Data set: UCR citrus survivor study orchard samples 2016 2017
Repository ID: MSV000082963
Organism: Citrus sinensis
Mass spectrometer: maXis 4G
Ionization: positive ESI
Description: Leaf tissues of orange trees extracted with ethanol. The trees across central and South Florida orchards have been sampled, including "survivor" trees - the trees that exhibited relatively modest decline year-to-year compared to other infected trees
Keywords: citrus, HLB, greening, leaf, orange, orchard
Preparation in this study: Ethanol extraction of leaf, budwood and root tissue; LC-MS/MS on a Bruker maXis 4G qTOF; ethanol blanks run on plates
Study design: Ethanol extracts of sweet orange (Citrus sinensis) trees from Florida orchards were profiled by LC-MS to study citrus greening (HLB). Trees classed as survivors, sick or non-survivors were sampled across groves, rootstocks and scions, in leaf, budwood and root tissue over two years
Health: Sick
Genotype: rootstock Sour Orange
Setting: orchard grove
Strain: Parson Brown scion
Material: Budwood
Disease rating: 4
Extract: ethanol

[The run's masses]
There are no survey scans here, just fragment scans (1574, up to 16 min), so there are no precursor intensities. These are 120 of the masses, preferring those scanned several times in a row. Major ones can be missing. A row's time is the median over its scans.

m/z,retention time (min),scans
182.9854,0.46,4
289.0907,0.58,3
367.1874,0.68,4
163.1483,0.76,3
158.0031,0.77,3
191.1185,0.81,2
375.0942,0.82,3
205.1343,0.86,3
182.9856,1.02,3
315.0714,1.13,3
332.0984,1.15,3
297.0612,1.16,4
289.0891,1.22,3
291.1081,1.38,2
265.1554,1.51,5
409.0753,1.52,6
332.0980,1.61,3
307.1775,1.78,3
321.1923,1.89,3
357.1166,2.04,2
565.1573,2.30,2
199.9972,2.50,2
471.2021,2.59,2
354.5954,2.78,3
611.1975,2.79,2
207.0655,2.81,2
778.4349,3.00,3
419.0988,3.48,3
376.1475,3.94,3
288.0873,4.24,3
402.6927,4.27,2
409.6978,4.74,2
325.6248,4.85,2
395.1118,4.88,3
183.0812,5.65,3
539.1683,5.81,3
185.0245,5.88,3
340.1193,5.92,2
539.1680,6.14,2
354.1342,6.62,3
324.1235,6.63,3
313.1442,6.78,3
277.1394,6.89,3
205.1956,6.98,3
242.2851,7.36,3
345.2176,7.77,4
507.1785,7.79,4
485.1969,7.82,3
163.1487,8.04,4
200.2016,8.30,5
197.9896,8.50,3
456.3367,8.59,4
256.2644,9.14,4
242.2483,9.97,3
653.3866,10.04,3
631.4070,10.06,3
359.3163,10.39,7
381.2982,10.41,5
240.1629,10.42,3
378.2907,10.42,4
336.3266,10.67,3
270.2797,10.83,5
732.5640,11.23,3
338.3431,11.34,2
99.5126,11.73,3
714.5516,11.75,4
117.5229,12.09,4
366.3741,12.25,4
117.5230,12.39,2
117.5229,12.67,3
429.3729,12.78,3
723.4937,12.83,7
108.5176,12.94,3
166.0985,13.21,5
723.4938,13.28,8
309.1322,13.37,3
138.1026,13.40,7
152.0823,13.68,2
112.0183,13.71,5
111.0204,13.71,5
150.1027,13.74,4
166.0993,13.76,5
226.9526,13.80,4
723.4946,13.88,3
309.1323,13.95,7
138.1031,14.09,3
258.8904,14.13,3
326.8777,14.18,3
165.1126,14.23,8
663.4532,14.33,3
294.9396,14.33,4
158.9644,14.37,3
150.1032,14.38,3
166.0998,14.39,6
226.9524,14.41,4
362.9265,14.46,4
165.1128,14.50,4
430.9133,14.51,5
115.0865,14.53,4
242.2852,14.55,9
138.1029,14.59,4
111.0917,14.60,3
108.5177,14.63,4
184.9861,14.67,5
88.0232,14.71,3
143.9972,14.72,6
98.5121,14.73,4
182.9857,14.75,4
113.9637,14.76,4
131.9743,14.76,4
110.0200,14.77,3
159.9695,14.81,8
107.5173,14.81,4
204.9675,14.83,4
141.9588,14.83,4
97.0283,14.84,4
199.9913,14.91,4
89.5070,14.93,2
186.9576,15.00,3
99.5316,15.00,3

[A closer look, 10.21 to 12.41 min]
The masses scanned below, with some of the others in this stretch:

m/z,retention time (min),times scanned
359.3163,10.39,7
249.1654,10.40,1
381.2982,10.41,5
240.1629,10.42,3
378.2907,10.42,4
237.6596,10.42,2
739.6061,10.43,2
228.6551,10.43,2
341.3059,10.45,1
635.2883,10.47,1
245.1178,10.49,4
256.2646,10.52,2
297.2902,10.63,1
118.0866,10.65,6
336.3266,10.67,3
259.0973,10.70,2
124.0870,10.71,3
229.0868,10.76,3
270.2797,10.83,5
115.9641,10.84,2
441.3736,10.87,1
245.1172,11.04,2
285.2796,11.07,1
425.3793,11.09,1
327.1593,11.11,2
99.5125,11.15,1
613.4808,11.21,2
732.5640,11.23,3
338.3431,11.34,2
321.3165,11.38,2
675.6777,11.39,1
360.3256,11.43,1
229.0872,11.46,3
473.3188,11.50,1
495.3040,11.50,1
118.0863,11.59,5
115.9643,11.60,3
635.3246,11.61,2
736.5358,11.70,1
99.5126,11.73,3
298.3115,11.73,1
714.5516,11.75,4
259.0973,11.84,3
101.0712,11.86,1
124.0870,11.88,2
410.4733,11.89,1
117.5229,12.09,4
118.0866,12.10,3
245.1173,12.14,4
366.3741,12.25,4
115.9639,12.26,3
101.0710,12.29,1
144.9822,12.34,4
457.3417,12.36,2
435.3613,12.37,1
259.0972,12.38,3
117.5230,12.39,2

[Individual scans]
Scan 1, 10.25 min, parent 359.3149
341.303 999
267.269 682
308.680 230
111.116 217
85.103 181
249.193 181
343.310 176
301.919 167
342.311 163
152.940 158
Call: Mass differences fit H2O to 341.303. Assigned ions: 341.303 C21H41O3+, 267.269 C18H35O+, 111.116 C8H15+. Ion C21H43O4+, likely [M+H]+ of C21H42O4; structure open.

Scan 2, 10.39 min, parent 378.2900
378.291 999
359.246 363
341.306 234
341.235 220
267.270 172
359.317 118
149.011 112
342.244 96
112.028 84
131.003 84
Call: Not annotated.

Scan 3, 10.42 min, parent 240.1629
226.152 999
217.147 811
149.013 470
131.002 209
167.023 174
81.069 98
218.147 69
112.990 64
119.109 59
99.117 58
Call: No confident match or formula.

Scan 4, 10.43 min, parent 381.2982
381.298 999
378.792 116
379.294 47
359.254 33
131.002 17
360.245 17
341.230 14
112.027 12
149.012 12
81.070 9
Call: Appears at about the same time as scan 1, and the two masses fit one molecule, C21H42O4, as [M+H]+ there and [M+Na]+ here. That would make the ion C21H42NaO4+.

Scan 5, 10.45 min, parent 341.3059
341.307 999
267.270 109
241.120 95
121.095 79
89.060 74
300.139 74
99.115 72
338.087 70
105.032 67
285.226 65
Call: Tentative composition C21H41O3+.

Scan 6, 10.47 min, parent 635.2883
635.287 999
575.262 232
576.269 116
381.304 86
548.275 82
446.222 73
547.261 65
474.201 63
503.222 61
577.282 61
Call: Ion C37H39N4O6+, likely [M+H]+ of C37H38N4O6; structure open. This scan alone may not settle the call.

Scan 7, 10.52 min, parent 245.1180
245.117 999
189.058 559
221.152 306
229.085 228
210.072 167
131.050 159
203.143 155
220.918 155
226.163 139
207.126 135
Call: Tentative composition C15H17O3+. This scan alone may not settle the call. Some main peaks are unassigned, so the spectrum may be mixed.

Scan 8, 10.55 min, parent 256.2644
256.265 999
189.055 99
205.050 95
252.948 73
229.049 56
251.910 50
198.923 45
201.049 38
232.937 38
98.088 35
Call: Tentative composition C16H34NO+. This scan alone may not settle the call.

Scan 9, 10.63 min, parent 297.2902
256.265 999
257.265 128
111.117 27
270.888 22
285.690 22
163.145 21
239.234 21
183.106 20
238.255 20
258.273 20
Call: Candidate ion formulas, none certain: C18H37N2O+, score 0.18.

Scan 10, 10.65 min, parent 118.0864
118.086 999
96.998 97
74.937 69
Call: The ion is C5H12NO2+. This scan alone may not settle the call.

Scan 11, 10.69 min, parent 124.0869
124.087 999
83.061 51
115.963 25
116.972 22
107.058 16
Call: Tentative composition C6H10N3+. This scan alone may not settle the call.

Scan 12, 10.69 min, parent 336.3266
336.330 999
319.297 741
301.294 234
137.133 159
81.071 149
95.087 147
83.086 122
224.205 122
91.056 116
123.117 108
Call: Low-mass fragments fit 137.133 C10H17+, 123.117 C9H15+, 83.086 C6H11+, 81.071 C6H9+.

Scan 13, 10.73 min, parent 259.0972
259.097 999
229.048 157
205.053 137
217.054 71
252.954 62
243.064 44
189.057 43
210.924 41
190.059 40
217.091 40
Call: Fragment formulas: 243.064 C14H11O4+, 229.048 C13H9O4+. The ion is C15H15O4+.

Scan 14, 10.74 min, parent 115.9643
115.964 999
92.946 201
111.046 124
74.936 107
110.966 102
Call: Reads as inorganic or metal-containing ion. This scan alone may not settle the call.

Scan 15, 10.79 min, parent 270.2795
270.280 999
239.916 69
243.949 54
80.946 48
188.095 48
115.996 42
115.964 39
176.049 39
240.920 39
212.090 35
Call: The ion is C17H36NO+. This scan alone may not settle the call.

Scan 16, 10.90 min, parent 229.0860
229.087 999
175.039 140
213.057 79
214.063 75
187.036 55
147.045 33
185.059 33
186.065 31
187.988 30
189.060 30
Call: Assigned ions: 185.059 C12H9O2+, 175.039 C10H7O3+, 147.045 C9H7O2+. The ion is C14H13O3+.

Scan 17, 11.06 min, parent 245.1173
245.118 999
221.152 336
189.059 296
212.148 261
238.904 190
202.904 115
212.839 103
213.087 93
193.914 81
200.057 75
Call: Tentative composition C15H17O3+. This scan alone may not settle the call. Some main peaks are unassigned, so the spectrum may be mixed.

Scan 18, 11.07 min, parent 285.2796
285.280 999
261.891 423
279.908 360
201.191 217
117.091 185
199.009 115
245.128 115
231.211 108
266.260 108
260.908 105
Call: Tentative composition C18H37O2+. This scan alone may not settle the call. Some main peaks are unassigned, so the spectrum may be mixed.

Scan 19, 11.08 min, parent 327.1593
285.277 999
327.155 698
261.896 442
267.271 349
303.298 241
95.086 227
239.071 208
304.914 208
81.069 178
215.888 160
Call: Tentative composition C20H23O4+. This scan alone may not settle the call. Some main peaks are unassigned, so the spectrum may be mixed.

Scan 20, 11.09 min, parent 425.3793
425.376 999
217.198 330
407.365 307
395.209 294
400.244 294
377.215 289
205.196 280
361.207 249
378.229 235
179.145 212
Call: The ion is C30H49O+. This scan alone may not settle the call. Some main peaks are unassigned, so the spectrum may be mixed.

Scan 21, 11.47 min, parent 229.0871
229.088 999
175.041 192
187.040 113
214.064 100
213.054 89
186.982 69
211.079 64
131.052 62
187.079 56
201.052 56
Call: Mass differences fit C3H6 to 187.040. Assigned product ions: 213.054 C13H9O3+, 187.040 C11H7O3+. Ion C14H13O3+, likely [M+H]+ of C14H12O3; structure open.

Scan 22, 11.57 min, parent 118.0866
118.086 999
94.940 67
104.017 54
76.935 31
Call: Tentative composition C5H12NO2+.

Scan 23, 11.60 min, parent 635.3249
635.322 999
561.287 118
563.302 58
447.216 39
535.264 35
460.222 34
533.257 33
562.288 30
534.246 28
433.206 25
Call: Tentative composition C35H48NaO9+. This scan alone may not settle the call.

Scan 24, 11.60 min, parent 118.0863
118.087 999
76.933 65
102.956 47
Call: Tentative composition C5H12NO2+. This scan alone may not settle the call.

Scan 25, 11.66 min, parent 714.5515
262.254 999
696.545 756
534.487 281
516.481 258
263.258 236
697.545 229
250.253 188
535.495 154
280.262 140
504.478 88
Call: Mass differences fit H2O to 696.545, C6H12O6 to 534.487. Fragment formulas: 696.545 C40H74NO8+, 534.487 C34H64NO3+, 516.481 C34H62NO2+, 280.262 C18H34NO+, 262.254 C18H32N+, 250.253 C17H32N+. A weak lead: HexCer 34:2;O3, C40H75NO9, [M+H]+.

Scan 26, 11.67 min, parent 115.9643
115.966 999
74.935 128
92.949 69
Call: Reads as inorganic or metal-containing ion. This scan alone may not settle the call.

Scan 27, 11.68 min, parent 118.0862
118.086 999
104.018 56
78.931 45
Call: Tentative composition C5H12NO2+.

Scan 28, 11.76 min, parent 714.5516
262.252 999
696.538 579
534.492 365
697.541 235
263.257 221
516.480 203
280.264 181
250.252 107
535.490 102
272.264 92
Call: Mass differences fit H2O to 696.538, C6H12O6 to 534.492. Fragments: 696.538 C40H74NO8+, 534.492 C34H64NO3+, 516.480 C34H62NO2+, 280.264 C18H34NO+, 262.252 C18H32N+, 250.252 C17H32N+. A weak lead: HexCer 34:2;O3, C40H75NO9, [M+H]+.

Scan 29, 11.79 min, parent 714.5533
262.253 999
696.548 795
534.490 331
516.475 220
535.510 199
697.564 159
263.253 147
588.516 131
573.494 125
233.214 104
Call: Mass differences fit C6H12O6 to 534.490. Peaks explained: 535.510 C35H67O3+, 534.490 C34H64NO3+, 516.475 C34H62NO2+, 262.253 C18H32N+. Likely the lipid HexCer 34:2;O3 (C40H75NO9, [M+H]+).

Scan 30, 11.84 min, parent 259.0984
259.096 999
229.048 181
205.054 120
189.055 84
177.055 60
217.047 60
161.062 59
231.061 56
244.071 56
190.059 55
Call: The ion is C15H15O4+. This scan alone may not settle the call.

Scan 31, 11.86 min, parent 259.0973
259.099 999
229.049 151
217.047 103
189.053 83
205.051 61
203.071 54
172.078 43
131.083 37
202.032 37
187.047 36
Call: Candidate ion formulas, none certain: C15H15O4+, score 0.91. The first would be C15H14O4 as [M+H]+. Under C15H15O4+: fragment formulas: 229.049 C13H9O4+, 217.047 C12H9O4+, 203.071 C12H11O3+, 189.053 C11H9O3+.

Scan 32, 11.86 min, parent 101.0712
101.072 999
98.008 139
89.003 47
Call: Tentative composition C4H9N2O+. This scan alone may not settle the call.

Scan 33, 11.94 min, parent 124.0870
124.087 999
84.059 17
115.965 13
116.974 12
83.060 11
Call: The ion is C6H10N3+.

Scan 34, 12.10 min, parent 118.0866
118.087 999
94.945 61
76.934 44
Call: Tentative composition C5H12NO2+.

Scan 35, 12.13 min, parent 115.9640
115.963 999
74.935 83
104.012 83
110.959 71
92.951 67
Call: Reads as inorganic or metal-containing ion. This scan alone may not settle the call.

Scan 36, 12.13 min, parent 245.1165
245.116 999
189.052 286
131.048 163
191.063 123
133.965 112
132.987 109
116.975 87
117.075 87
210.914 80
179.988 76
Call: Tentative composition C15H17O3+.

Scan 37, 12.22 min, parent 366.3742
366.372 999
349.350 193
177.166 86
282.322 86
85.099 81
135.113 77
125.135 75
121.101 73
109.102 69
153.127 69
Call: Fragment formulas: 121.101 C9H13+, 109.102 C8H13+. Tentative composition C24H48NO+.

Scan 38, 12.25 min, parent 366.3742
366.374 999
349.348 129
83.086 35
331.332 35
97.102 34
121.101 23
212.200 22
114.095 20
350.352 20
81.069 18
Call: Mass differences fit NH3 to 349.348. Fragments: 349.348 C24H45O+, 83.086 C6H11+. Likely the lipid FA 24:1 amide (C24H47NO, [M+H]+).

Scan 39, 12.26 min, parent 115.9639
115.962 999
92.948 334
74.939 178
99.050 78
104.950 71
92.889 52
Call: Reads as inorganic or metal-containing ion. This scan alone may not settle the call.

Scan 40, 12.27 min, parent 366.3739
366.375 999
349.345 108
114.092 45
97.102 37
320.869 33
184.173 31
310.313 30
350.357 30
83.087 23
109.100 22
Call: Mass differences fit NH3 to 349.345, C4H8 to 310.313. Peaks explained: 349.345 C24H45O+, 114.092 C6H12NO+, 97.102 C7H13+. Likely the lipid FA 24:1 amide (C24H47NO, [M+H]+).

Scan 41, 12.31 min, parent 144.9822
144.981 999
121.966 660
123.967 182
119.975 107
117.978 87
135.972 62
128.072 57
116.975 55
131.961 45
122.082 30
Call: Reads as inorganic or metal-containing ion.

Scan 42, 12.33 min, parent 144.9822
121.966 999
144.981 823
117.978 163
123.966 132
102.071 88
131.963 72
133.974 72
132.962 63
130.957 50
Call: Reads as inorganic or metal-containing ion.

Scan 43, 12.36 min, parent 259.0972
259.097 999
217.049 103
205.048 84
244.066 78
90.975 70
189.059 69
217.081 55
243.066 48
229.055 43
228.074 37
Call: Mass differences fit C3H6 to 217.049. Assigned ions: 217.049 C12H9O4+, 205.048 C11H9O4+. Tentative composition C15H15O4+.

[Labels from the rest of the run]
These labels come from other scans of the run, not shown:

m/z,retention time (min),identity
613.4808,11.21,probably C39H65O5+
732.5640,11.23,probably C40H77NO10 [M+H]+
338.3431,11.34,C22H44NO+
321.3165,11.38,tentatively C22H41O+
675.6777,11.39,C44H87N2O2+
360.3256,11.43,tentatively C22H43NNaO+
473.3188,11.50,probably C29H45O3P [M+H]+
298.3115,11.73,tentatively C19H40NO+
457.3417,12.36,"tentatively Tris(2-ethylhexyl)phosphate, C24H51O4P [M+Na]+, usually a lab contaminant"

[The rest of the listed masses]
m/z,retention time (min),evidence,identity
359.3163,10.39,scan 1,probably C21H42O4 [M+H]+
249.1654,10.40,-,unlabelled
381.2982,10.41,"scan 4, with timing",probably [M+Na]+ of the molecule that gives 359.3163 (C21H42O4)
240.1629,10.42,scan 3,unlabelled
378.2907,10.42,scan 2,unlabelled
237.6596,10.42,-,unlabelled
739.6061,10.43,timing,probably [2M+Na]+ of the molecule that gives 359.3163 (C21H42O4)
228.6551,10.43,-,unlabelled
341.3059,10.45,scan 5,tentatively C21H41O3+
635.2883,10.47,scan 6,probably C37H38N4O6 [M+H]+
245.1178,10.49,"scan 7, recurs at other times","tentatively C15H17O3+ (the spectrum may be mixed) (perhaps background, or a peak's tail)"
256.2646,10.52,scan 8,tentatively C16H34NO+
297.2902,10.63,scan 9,unlabelled
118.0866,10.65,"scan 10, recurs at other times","probably C5H12NO2+ (perhaps background, or a peak's tail)"
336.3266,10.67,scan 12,unlabelled
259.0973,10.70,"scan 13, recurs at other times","probably C15H15O4+ (perhaps background, or a peak's tail)"
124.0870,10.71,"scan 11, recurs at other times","tentatively C6H10N3+ (perhaps background, or a peak's tail)"
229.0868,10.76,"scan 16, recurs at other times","probably C14H13O3+ (perhaps background, or a peak's tail)"
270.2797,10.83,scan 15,probably C17H36NO+
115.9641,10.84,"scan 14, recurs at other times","probably an inorganic or metal-containing ion (perhaps background, or a peak's tail)"
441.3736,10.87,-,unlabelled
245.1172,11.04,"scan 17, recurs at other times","tentatively C15H17O3+ (the spectrum may be mixed) (perhaps background, or a peak's tail)"
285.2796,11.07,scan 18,tentatively C18H37O2+ (the spectrum may be mixed)
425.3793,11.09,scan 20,probably C30H49O+ (the spectrum may be mixed)
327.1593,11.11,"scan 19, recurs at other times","tentatively C20H23O4+ (the spectrum may be mixed) (perhaps background, or a peak's tail)"
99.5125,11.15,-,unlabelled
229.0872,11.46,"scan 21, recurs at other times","probably C14H12O3 [M+H]+ (perhaps background, or a peak's tail)"
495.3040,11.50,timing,probably [M+Na]+ of the molecule that gives 473.3188 (C29H45O3P)
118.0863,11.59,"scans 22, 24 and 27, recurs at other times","tentatively C5H12NO2+ (perhaps background, or a peak's tail)"
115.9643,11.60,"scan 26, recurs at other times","probably an inorganic or metal-containing ion (perhaps background, or a peak's tail)"
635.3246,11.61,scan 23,tentatively C35H48NaO9+
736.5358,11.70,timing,probably [M+Na]+ of the molecule that gives 714.5516 (likely HexCer 34:2;O3)
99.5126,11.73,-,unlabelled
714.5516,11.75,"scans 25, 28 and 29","likely HexCer 34:2;O3, C40H75NO9 [M+H]+"
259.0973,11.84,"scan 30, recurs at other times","probably C15H15O4+ (perhaps background, or a peak's tail)"
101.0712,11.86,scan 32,tentatively C4H9N2O+
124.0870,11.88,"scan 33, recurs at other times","probably C6H10N3+ (perhaps background, or a peak's tail)"
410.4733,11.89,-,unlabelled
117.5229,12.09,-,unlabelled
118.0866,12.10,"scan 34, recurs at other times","tentatively C5H12NO2+ (perhaps background, or a peak's tail)"
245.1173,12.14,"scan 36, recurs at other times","tentatively C15H17O3+ (perhaps background, or a peak's tail)"
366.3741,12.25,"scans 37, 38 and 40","likely FA 24:1 amide, C24H47NO [M+H]+, usually a lab contaminant"
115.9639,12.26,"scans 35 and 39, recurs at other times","probably an inorganic or metal-containing ion (perhaps background, or a peak's tail)"
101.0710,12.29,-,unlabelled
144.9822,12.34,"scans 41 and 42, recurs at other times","probably an inorganic or metal-containing ion (perhaps background, or a peak's tail)"
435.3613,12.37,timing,"probably [M+H]+ of the molecule that gives 457.3417 (tentatively Tris(2-ethylhexyl)phosphate), usually a lab contaminant"
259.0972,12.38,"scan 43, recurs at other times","tentatively C15H15O4+ (perhaps background, or a peak's tail)"
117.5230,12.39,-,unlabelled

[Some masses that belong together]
- At 10.39 min, 3 masses probably come from one molecule, C21H42O4: 359.3163 [M+H]+, 381.2982 [M+Na]+ and 739.6061 [2M+Na]+.
- At 11.50 min, 2 masses probably come from one molecule, C29H45O3P: 473.3188 [M+H]+ and 495.3040 [M+Na]+.
- At 11.75 min, 2 masses probably come from one molecule, likely HexCer 34:2;O3 (C40H75NO9): 714.5516 [M+H]+ and 736.5358 [M+Na]+.
- At 12.36 min, 2 masses probably come from one molecule, tentatively Tris(2-ethylhexyl)phosphate (C24H51O4P), usually a lab contaminant: 457.3417 [M+Na]+ and 435.3613 [M+H]+.